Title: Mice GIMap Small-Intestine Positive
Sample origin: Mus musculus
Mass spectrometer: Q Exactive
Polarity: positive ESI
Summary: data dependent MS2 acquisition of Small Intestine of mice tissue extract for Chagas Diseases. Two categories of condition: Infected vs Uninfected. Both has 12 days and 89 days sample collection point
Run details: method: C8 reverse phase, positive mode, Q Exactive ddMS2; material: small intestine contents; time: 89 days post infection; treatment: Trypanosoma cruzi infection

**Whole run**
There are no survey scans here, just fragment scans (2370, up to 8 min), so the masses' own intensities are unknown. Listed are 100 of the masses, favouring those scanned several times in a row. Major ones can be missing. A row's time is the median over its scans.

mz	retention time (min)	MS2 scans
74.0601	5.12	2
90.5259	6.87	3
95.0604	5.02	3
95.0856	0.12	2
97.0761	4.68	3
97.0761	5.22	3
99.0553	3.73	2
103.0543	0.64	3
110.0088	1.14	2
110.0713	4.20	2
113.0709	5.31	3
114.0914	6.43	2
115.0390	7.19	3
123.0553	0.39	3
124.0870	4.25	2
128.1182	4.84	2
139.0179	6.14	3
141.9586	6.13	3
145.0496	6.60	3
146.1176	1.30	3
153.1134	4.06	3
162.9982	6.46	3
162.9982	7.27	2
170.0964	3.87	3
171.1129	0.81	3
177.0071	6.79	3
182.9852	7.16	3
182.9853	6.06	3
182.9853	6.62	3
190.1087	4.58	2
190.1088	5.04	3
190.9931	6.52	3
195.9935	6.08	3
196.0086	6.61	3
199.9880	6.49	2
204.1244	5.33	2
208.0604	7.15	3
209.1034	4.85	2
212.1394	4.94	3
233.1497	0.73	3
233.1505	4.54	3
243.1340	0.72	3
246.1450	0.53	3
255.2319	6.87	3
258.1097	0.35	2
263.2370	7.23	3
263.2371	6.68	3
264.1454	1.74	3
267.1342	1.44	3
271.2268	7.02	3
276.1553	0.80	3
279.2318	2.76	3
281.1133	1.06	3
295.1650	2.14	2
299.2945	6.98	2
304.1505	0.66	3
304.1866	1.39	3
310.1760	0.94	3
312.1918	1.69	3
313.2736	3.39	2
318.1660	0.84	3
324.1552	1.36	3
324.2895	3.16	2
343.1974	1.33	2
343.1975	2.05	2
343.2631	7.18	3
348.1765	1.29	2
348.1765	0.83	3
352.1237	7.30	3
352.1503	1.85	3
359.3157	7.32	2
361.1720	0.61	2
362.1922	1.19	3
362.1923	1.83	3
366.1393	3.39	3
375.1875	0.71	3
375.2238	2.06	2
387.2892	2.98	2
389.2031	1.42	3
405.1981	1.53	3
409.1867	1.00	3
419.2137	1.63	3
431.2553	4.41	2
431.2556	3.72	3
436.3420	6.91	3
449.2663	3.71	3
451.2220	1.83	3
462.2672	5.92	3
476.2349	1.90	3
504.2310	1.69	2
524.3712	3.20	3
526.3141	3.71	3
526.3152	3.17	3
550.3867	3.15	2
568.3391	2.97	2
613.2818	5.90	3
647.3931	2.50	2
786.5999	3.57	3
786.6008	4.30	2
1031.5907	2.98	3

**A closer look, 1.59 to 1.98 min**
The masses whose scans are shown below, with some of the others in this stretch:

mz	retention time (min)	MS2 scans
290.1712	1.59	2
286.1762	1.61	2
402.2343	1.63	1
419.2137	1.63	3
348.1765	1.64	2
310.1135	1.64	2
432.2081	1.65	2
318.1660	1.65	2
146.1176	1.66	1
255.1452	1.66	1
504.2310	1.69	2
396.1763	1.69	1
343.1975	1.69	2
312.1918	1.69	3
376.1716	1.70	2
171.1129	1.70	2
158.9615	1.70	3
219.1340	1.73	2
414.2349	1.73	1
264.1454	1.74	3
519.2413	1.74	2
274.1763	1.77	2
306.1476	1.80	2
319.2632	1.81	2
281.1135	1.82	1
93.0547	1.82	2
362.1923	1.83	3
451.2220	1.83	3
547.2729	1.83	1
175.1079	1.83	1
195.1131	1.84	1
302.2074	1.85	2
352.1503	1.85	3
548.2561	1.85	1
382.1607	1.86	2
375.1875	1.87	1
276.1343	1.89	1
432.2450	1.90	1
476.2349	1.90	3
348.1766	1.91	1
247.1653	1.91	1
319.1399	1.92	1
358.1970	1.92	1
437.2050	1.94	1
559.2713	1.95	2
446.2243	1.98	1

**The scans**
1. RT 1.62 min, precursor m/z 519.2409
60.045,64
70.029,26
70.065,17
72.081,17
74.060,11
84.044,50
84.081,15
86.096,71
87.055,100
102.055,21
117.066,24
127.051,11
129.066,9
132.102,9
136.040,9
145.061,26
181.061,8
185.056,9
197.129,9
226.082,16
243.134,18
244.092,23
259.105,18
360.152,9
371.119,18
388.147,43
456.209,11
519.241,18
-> C20H35N6O10+; most likely C20H34N6O10 as [M+H]+. No structure assigned. Confidence 0.99.
Assigned peaks: 60.045 C2H6NO+; 70.029 C3H4NO+; 70.065 C4H8N+; 72.081 C4H10N+; 74.060 C3H8NO+; 84.044 C4H6NO+; 84.081 C5H10N+; 86.096 C5H12N+; 87.055 C3H7N2O+; 102.055 C4H8NO2+; 117.066 C4H9N2O2+; 127.051 C5H7N2O2+; 129.066 C5H9N2O2+; 132.102 C6H14NO2+; 136.040 C7H6NO2+; 145.061 C5H9N2O3+; 181.061 C8H9N2O3+; 185.056 C7H9N2O4+; 197.129 C10H17N2O2+; 226.082 C9H12N3O4+; 243.134 C11H19N2O4+; 244.092 C9H14N3O5+; 259.105 C11H17NO6+•; 360.152 C13H22N5O7+; 371.119 C14H19N4O8+; 388.147 C14H22N5O8+; 456.209 C19H30N5O8+ (loss of CH5NO2); 519.241 C20H35N6O10+ (precursor)

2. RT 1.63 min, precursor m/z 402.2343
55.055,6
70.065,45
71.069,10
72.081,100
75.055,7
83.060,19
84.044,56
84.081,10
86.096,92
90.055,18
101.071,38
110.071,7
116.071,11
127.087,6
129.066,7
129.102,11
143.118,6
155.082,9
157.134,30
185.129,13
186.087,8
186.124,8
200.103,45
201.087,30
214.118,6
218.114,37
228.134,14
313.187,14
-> C17H32N5O6+; most likely C17H31N5O6 as [M+H]+. No structure assigned. Confidence 0.98.
Assigned peaks: 55.055 C4H7+; 70.065 C4H8N+; 72.081 C4H10N+; 75.055 C2H7N2O+; 83.060 C4H7N2+; 84.044 C4H6NO+; 84.081 C5H10N+; 86.096 C5H12N+; 90.055 C3H8NO2+; 101.071 C4H9N2O+; 110.071 C5H8N3+; 116.071 C5H10NO2+; 127.087 C6H11N2O+; 129.066 C5H9N2O2+; 129.102 C6H13N2O+; 143.118 C7H15N2O+; 155.082 C7H11N2O2+; 157.134 C8H17N2O+; 185.129 C9H17N2O2+; 186.087 C7H12N3O3+; 186.124 C8H16N3O2+; 200.103 C8H14N3O3+; 201.087 C8H13N2O4+; 214.118 C9H16N3O3+; 218.114 C8H16N3O4+; 228.134 C10H18N3O3+; 313.187 C14H25N4O4+ (loss of C3H7NO2)

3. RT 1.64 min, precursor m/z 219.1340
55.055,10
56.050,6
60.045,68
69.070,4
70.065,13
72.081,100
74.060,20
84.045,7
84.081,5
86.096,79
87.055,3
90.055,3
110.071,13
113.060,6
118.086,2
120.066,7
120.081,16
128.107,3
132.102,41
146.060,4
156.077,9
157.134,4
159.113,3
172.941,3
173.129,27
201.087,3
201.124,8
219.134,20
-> C9H19N2O4+; most likely C9H18N2O4 as [M+H]+. No structure assigned. Confidence 0.99. Likely class: Carboxylic acids and derivatives.
Assigned peaks: 55.055 C4H7+; 56.050 C3H6N+; 60.045 C2H6NO+; 70.065 C4H8N+; 72.081 C4H10N+; 74.060 C3H8NO+; 84.045 C4H6NO+; 84.081 C5H10N+; 86.096 C5H12N+; 113.060 C6H9O2+; 120.066 C4H10NO3+ (loss of C5H9NO); 120.081 C8H10N+; 132.102 C6H14NO2+ (loss of C3H5NO2); 157.134 C8H17N2O+ (loss of CH2O3); 173.129 C8H17N2O2+ (loss of CH2O2); 201.124 C9H17N2O3+ (loss of H2O); 219.134 C9H19N2O4+ (precursor)

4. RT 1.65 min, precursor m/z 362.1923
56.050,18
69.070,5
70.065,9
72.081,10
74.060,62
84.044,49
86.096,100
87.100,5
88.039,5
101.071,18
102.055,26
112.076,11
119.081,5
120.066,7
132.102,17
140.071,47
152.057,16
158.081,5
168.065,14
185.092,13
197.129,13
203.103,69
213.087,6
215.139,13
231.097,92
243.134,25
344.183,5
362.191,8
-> C15H28N3O7+; most likely C15H27N3O7 as [M+H]+. No structure assigned. Confidence 0.99. Likely class: Polypeptides.
Assigned peaks: 56.050 C3H6N+; 69.070 C5H9+; 70.065 C4H8N+; 72.081 C4H10N+; 74.060 C3H8NO+; 84.044 C4H6NO+; 86.096 C5H12N+; 88.039 C3H6NO2+; 101.071 C4H9N2O+; 102.055 C4H8NO2+; 112.076 C6H10NO+; 119.081 C4H11N2O2+; 120.066 C4H10NO3+; 132.102 C6H14NO2+; 140.071 C7H10NO2+; 158.081 C7H12NO3+; 168.065 C8H10NO3+; 185.092 C8H13N2O3+; 197.129 C10H17N2O2+; 203.103 C8H15N2O4+; 213.087 C9H13N2O4+; 215.139 C10H19N2O3+; 231.097 C9H15N2O5+; 243.134 C11H19N2O4+; 344.183 C15H26N3O6+ (loss of H2O); 362.191 C15H28N3O7+ (precursor)
Candidates for C15H27N3O7 [M+H]+, with the chance of each: Thr-Glu-Leu, CC(C)CC(NC(=O)C(CCC(=O)O)NC(=O)C(N)C(C)O)C(=O)O (25%); Thr-Glu-Ile, CCC(C)C(NC(=O)C(CCC(=O)O)NC(=O)C(N)C(C)O)C(=O)O (9%); something else (66%)

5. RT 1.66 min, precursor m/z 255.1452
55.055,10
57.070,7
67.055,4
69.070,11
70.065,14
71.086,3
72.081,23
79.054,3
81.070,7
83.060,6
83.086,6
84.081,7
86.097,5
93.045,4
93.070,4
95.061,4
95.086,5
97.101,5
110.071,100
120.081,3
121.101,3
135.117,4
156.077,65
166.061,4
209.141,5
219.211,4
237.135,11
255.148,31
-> [M+H]+ of C11H18N4O3; probably valylhistidine, CC(C)C(N)C(=O)NC(Cc1cnc[nH]1)C(=O)O or a near isomer. Confidence 0.70.
Assigned peaks: 55.055 C4H7+; 57.070 C4H9+; 67.055 C5H7+; 69.070 C5H9+; 70.065 C4H8N+; 72.081 C4H10N+; 81.070 C6H9+; 83.060 C4H7N2+; 83.086 C6H11+; 84.081 C5H10N+; 86.097 C5H12N+; 93.045 C5H5N2+; 95.061 C5H7N2+; 95.086 C7H11+; 97.101 C7H13+; 110.071 C5H8N3+; 156.077 C6H10N3O2+ (loss of C5H9NO); 237.135 C11H17N4O2+ (loss of H2O); 255.148 C11H19N4O3+ (precursor)

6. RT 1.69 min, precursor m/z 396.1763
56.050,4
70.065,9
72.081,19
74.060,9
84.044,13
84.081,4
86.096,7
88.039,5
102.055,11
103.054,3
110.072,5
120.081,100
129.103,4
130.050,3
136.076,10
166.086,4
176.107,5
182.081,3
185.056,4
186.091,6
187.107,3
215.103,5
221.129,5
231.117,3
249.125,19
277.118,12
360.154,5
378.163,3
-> C18H26N3O7+; most likely C18H25N3O7 as [M+H]+. No structure assigned. Confidence 0.97.
Assigned peaks: 70.065 C4H8N+; 72.081 C4H10N+; 74.060 C3H8NO+; 84.044 C4H6NO+; 84.081 C5H10N+; 86.096 C5H12N+; 88.039 C3H6NO2+; 102.055 C4H8NO2+; 110.072 C5H8N3+; 120.081 C8H10N+; 136.076 C8H10NO+; 176.107 C11H14NO+; 186.091 C12H12NO+; 215.103 C9H15N2O4+; 221.129 C12H17N2O2+; 277.118 C14H17N2O4+

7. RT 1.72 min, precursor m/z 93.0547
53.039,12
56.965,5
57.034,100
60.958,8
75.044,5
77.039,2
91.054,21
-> [M+H]+ of C3H8O3, probably Glycerol, OCC(O)CO. Confidence 0.76.
Assigned peaks: 57.034 C3H5O+ (loss of 2 H2O); 75.044 C3H7O2+ (loss of H2O)
Candidates for C3H8O3 [M+H]+, with the chance of each: Glycerol, OCC(O)CO (76%); something else (24%)

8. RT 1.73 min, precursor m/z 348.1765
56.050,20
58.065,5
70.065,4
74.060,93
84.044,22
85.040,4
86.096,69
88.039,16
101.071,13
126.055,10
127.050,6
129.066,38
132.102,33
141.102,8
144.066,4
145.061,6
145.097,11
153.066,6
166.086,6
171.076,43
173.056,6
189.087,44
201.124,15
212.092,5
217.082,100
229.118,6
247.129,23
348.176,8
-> [M+H]+ of C14H25N3O7; a weak lead is Thr-Asp-Ile, CCC(C)C(NC(=O)C(CC(=O)O)NC(=O)C(N)C(C)O)C(=O)O or something close to it. Confidence 0.52. Likely class: Polypeptides.
Assigned peaks: 56.050 C3H6N+; 58.065 C3H8N+; 70.065 C4H8N+; 74.060 C3H8NO+; 84.044 C4H6NO+; 85.040 C3H5N2O+; 86.096 C5H12N+; 88.039 C3H6NO2+; 101.071 C4H9N2O+; 126.055 C6H8NO2+; 127.050 C5H7N2O2+; 129.066 C5H9N2O2+; 132.102 C6H14NO2+; 141.102 C7H13N2O+; 144.066 C6H10NO3+; 145.061 C5H9N2O3+; 145.097 C6H13N2O2+; 153.066 C7H9N2O2+; 166.086 C9H12NO2+; 171.076 C7H11N2O3+; 173.056 C6H9N2O4+; 189.087 C7H13N2O4+; 201.124 C9H17N2O3+; 212.092 C10H14NO4+; 217.082 C8H13N2O5+; 229.118 C10H17N2O4+; 247.129 C10H19N2O5+; 348.176 C14H26N3O7+ (precursor)
Candidates for C14H25N3O7 [M+H]+, with the chance of each: Thr-Asp-Ile, CCC(C)C(NC(=O)C(CC(=O)O)NC(=O)C(N)C(C)O)C(=O)O (29%); Thr-Asp-Leu, CC(C)CC(NC(=O)C(CC(=O)O)NC(=O)C(N)C(C)O)C(=O)O (10%); something else (61%)

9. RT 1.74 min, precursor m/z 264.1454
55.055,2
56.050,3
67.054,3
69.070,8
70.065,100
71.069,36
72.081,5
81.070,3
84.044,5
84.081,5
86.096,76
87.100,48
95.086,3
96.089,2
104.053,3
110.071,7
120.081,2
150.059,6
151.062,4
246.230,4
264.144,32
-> Low-mass fragments fit 110.071 C5H8N3+, 86.096 C5H12N+, 84.044 C4H6NO+, 72.081 C4H10N+, 70.065 C4H8N+, 69.070 C5H9+.

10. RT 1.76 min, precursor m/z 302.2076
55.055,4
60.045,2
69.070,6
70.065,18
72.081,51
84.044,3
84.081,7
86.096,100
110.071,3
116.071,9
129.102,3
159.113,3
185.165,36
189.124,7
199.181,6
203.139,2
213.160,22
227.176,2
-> [M+H]+ of C14H27N3O4; a weak lead is Ile-Val-Ala, CCC(C)C(N)C(=O)NC(C(=O)NC(C)C(=O)O)C(C)C or something close to it. Confidence 0.51.
Assigned peaks: 69.070 C5H9+; 70.065 C4H8N+; 72.081 C4H10N+; 84.081 C5H10N+; 86.096 C5H12N+; 116.071 C5H10NO2+; 185.165 C10H21N2O+; 189.124 C8H17N2O3+; 199.181 C11H23N2O+; 213.160 C11H21N2O2+ (loss of C3H7NO2)
Candidates for C14H27N3O4 [M+H]+, with the chance of each: Ile-Val-Ala, CCC(C)C(N)C(=O)NC(C(=O)NC(C)C(=O)O)C(C)C (24%); Val-Ile-Ala, CCC(C)C(NC(=O)C(N)C(C)C)C(=O)NC(C)C(=O)O (4%); Leu-Val-Ala, CC(C)CC(N)C(=O)NC(C(=O)NC(C)C(=O)O)C(C)C (3%); something else (69%)

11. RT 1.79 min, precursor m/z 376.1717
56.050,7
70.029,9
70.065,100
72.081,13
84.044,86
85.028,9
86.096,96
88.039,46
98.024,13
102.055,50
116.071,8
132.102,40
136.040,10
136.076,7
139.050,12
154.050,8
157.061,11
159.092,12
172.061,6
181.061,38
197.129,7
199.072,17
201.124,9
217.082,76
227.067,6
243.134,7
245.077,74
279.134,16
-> C15H26N3O8+; most likely C15H25N3O8 as [M+H]+. No structure assigned. Confidence 0.97. Likely class: Polypeptides.
Assigned peaks: 56.050 C3H6N+; 70.029 C3H4NO+; 70.065 C4H8N+; 72.081 C4H10N+; 84.044 C4H6NO+; 85.028 C4H5O2+; 86.096 C5H12N+; 88.039 C3H6NO2+; 98.024 C4H4NO2+; 102.055 C4H8NO2+; 116.071 C5H10NO2+; 132.102 C6H14NO2+; 136.040 C7H6NO2+; 136.076 C8H10NO+; 139.050 C6H7N2O2+; 154.050 C7H8NO3+; 157.061 C6H9N2O3+; 159.092 C10H11N2+; 172.061 C7H10NO4+; 181.061 C8H9N2O3+; 197.129 C10H17N2O2+; 199.072 C8H11N2O4+; 201.124 C9H17N2O3+; 217.082 C8H13N2O5+; 227.067 C9H11N2O5+; 243.134 C11H19N2O4+; 245.077 C9H13N2O6+; 279.134 C14H19N2O4+
Candidates for C15H25N3O8 [M+H]+, with the chance of each: Asp-Glu-Ile, CCC(C)C(NC(=O)C(CCC(=O)O)NC(=O)C(N)CC(=O)O)C(=O)O (12%); Asp-Glu-Leu, CC(C)CC(NC(=O)C(CCC(=O)O)NC(=O)C(N)CC(=O)O)C(=O)O (10%); Glu-Asp-Leu, CC(C)CC(NC(=O)C(CC(=O)O)NC(=O)C(N)CCC(=O)O)C(=O)O (3%); something else (75%)

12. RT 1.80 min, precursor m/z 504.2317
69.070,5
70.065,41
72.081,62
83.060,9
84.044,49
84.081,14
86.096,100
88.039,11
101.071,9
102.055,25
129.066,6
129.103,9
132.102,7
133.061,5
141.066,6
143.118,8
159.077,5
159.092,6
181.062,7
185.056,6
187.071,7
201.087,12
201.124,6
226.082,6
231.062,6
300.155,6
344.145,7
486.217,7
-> C20H34N5O10+; most likely C20H33N5O10 as [M+H]+. No structure assigned. Confidence 0.88.
Assigned peaks: 69.070 C5H9+; 70.065 C4H8N+; 72.081 C4H10N+; 83.060 C4H7N2+; 84.044 C4H6NO+; 84.081 C5H10N+; 86.096 C5H12N+; 88.039 C3H6NO2+; 101.071 C4H9N2O+; 102.055 C4H8NO2+; 129.066 C5H9N2O2+; 129.103 C6H13N2O+; 132.102 C6H14NO2+; 133.061 C4H9N2O3+; 141.066 C6H9N2O2+; 143.118 C7H15N2O+; 159.077 C6H11N2O3+; 159.092 C10H11N2+; 181.062 C8H9N2O3+; 185.056 C7H9N2O4+; 187.071 C7H11N2O4+; 201.087 C8H13N2O4+; 201.124 C9H17N2O3+; 226.082 C9H12N3O4+; 231.062 C8H11N2O6+; 300.155 C13H22N3O5+; 344.145 C14H22N3O7+

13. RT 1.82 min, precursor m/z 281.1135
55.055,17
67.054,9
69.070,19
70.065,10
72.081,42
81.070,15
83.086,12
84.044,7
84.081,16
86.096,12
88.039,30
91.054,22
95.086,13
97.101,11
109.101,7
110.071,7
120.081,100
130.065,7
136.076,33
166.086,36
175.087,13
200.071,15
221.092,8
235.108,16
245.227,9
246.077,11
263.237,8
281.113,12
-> [M+H]+ of C13H16N2O5; a weak lead is Asp-Phe, NC(CC(=O)O)C(=O)NC(Cc1ccccc1)C(=O)O or something close to it. Confidence 0.70.
Assigned peaks: 55.055 C4H7+; 67.054 C5H7+; 69.070 C5H9+; 70.065 C4H8N+; 72.081 C4H10N+; 81.070 C6H9+; 83.086 C6H11+; 84.044 C4H6NO+; 84.081 C5H10N+; 86.096 C5H12N+; 88.039 C3H6NO2+; 91.054 C7H7+; 95.086 C7H11+; 97.101 C7H13+; 109.101 C8H13+; 120.081 C8H10N+; 130.065 C9H8N+; 136.076 C8H10NO+; 166.086 C9H12NO2+; 175.087 C10H11N2O+; 200.071 C12H10NO2+; 221.092 C11H13N2O3+ (loss of C2H4O2); 235.108 C12H15N2O3+ (loss of CH2O2); 246.077 C13H12NO4+ (loss of H2O + NH3); 281.113 C13H17N2O5+ (precursor)

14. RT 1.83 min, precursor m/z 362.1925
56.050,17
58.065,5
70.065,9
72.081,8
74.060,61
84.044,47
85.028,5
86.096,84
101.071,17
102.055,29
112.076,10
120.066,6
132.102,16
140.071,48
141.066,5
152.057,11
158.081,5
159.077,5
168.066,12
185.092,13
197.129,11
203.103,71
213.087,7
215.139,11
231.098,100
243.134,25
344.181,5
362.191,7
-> C15H28N3O7+; most likely C15H27N3O7 as [M+H]+. No structure assigned. Confidence 1.00.
Assigned peaks: 56.050 C3H6N+; 58.065 C3H8N+; 70.065 C4H8N+; 72.081 C4H10N+; 74.060 C3H8NO+; 84.044 C4H6NO+; 85.028 C4H5O2+; 86.096 C5H12N+; 101.071 C4H9N2O+; 102.055 C4H8NO2+; 112.076 C6H10NO+; 120.066 C4H10NO3+; 132.102 C6H14NO2+; 140.071 C7H10NO2+; 141.066 C6H9N2O2+; 158.081 C7H12NO3+; 159.077 C6H11N2O3+; 168.066 C8H10NO3+; 185.092 C8H13N2O3+; 197.129 C10H17N2O2+; 203.103 C8H15N2O4+; 213.087 C9H13N2O4+; 215.139 C10H19N2O3+; 231.098 C9H15N2O5+; 243.134 C11H19N2O4+; 344.181 C15H26N3O6+ (loss of H2O); 362.191 C15H28N3O7+ (precursor)
Candidates for C15H27N3O7 [M+H]+, with the chance of each: Thr-Glu-Leu, CC(C)CC(NC(=O)C(CCC(=O)O)NC(=O)C(N)C(C)O)C(=O)O (25%); Thr-Glu-Ile, CCC(C)C(NC(=O)C(CCC(=O)O)NC(=O)C(N)C(C)O)C(=O)O (9%); something else (66%)

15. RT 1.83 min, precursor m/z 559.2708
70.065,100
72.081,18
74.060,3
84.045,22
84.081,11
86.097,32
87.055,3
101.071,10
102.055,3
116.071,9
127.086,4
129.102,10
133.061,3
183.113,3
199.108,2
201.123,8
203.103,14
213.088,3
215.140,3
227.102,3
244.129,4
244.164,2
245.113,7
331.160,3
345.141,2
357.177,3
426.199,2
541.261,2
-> Ion formula probably C23H39N6O10+. Confidence 0.68.
Assigned peaks: 70.065 C4H8N+; 72.081 C4H10N+; 84.045 C4H6NO+; 84.081 C5H10N+; 86.097 C5H12N+; 101.071 C4H9N2O+; 116.071 C5H10NO2+; 129.102 C6H13N2O+; 201.123 C9H17N2O3+; 203.103 C8H15N2O4+; 245.113 C10H17N2O5+

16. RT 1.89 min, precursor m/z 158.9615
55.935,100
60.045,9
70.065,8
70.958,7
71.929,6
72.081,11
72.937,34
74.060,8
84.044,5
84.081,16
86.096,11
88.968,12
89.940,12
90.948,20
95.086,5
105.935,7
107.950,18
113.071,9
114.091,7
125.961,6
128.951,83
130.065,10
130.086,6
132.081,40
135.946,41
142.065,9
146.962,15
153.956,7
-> Likely salt cluster ion. Confidence 0.97.

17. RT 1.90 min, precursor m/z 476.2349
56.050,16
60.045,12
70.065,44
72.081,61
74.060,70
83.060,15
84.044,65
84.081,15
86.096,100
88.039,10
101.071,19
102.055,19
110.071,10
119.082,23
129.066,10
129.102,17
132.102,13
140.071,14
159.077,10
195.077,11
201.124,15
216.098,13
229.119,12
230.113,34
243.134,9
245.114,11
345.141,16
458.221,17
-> C19H34N5O9+; most likely C19H33N5O9 as [M+H]+. No structure assigned. Confidence 0.90.
Assigned peaks: 56.050 C3H6N+; 60.045 C2H6NO+; 70.065 C4H8N+; 72.081 C4H10N+; 74.060 C3H8NO+; 83.060 C4H7N2+; 84.044 C4H6NO+; 84.081 C5H10N+; 86.096 C5H12N+; 88.039 C3H6NO2+; 101.071 C4H9N2O+; 102.055 C4H8NO2+; 110.071 C5H8N3+; 119.082 C4H11N2O2+; 129.066 C5H9N2O2+; 129.102 C6H13N2O+; 132.102 C6H14NO2+; 140.071 C7H10NO2+; 159.077 C6H11N2O3+; 195.077 C9H11N2O3+; 201.124 C9H17N2O3+; 216.098 C8H14N3O4+; 229.119 C10H17N2O4+; 230.113 C9H16N3O4+; 243.134 C11H19N2O4+; 245.114 C10H17N2O5+; 345.141 C13H21N4O7+

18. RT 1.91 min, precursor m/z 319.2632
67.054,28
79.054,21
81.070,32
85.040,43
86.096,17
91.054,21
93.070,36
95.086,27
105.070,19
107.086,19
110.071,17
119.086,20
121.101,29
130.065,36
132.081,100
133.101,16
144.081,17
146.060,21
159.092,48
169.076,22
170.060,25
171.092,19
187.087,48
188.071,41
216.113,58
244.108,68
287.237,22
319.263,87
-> Mass differences fit CH4O to 287.237. Low-mass fragments fit 133.101 C10H13+, 121.101 C9H13+, 119.086 C9H11+, 110.071 C5H8N3+, 107.086 C8H11+, 105.070 C8H9+, 95.086 C7H11+, 93.070 C7H9+, 91.054 C7H7+, 86.096 C5H12N+, 85.040 C3H5N2O+, 81.070 C6H9+, 79.054 C6H7+, 67.054 C5H7+.

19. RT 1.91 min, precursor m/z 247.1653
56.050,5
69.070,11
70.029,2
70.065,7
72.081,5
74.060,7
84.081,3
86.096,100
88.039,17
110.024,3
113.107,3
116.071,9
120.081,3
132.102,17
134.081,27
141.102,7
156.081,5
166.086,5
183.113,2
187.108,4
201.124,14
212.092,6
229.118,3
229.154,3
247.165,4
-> Composition C11H23N2O4+; not identified further. Confidence 1.00.
Assigned peaks: 56.050 C3H6N+; 69.070 C5H9+; 70.065 C4H8N+; 72.081 C4H10N+; 74.060 C3H8NO+; 86.096 C5H12N+; 88.039 C3H6NO2+; 116.071 C5H10NO2+; 132.102 C6H14NO2+; 134.081 C5H12NO3+; 141.102 C7H13N2O+; 166.086 C9H12NO2+; 201.124 C9H17N2O3+ (loss of C2H6O); 247.165 C11H23N2O4+ (precursor)

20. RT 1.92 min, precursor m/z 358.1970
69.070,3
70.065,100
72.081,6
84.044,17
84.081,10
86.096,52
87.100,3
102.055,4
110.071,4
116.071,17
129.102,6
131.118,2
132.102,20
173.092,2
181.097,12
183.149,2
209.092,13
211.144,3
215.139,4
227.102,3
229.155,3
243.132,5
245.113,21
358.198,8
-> C16H28N3O6+; most likely C16H27N3O6 as [M+H]+. No structure assigned. Confidence 0.96.
Assigned peaks: 70.065 C4H8N+; 72.081 C4H10N+; 84.044 C4H6NO+; 84.081 C5H10N+; 86.096 C5H12N+; 102.055 C4H8NO2+; 116.071 C5H10NO2+; 129.102 C6H13N2O+; 132.102 C6H14NO2+; 181.097 C9H13N2O2+; 209.092 C10H13N2O3+; 245.113 C10H17N2O5+; 358.198 C16H28N3O6+ (precursor)
Candidates for C16H27N3O6 [M+H]+, with the chance of each: Pro-Glu-Ile, CCC(C)C(NC(=O)C(CCC(=O)O)NC(=O)C1CCCN1)C(=O)O (12%); Glu-Ile-Pro, CCC(C)C(NC(=O)C(N)CCC(=O)O)C(=O)N1CCCC1C(=O)O (3%); something else (85%)

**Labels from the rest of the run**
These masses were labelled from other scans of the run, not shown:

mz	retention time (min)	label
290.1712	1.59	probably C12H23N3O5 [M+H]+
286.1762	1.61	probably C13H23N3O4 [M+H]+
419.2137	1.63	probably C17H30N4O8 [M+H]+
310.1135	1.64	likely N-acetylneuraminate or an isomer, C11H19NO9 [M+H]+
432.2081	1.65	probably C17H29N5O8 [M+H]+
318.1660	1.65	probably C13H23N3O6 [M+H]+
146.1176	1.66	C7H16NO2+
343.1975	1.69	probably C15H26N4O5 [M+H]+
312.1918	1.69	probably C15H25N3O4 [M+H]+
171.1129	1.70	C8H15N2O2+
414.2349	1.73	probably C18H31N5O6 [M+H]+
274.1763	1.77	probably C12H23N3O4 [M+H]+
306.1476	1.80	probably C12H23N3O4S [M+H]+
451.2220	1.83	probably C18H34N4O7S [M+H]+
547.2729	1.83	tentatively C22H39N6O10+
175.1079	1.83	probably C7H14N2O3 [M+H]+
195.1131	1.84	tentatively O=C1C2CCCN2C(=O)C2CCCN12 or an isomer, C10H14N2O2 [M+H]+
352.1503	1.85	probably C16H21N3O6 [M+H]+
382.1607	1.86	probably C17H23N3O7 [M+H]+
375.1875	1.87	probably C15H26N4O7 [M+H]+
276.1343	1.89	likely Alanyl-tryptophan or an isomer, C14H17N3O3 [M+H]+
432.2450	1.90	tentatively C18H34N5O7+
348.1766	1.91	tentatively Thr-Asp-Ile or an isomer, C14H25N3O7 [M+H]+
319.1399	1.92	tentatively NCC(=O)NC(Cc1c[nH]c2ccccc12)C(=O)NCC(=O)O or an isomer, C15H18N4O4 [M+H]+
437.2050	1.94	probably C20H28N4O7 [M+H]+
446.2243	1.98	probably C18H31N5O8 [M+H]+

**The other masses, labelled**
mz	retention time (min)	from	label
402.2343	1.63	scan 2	probably C17H31N5O6 [M+H]+
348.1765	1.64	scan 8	tentatively Thr-Asp-Ile or an isomer, C14H25N3O7 [M+H]+
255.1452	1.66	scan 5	likely valylhistidine or an isomer, C11H18N4O3 [M+H]+
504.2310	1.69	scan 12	probably C20H33N5O10 [M+H]+
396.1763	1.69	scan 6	probably C18H25N3O7 [M+H]+
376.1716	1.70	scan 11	probably C15H25N3O8 [M+H]+
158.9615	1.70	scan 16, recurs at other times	probably a salt cluster ion (perhaps background, or a peak's tail)
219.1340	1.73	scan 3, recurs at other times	probably C9H18N2O4 [M+H]+ (perhaps background, or a peak's tail)
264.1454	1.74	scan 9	unlabelled
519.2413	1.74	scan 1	probably C20H34N6O10 [M+H]+
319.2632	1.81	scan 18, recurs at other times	unlabelled (perhaps background, or a peak's tail)
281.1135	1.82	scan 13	tentatively Asp-Phe or an isomer, C13H16N2O5 [M+H]+
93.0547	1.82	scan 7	likely Glycerol, C3H8O3 [M+H]+
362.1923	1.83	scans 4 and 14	probably C15H27N3O7 [M+H]+
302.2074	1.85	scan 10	tentatively Ile-Val-Ala or an isomer, C14H27N3O4 [M+H]+
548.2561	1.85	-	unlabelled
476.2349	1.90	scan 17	probably C19H33N5O9 [M+H]+
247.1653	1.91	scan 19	C11H23N2O4+
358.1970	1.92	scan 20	probably C16H27N3O6 [M+H]+
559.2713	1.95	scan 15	tentatively C23H39N6O10+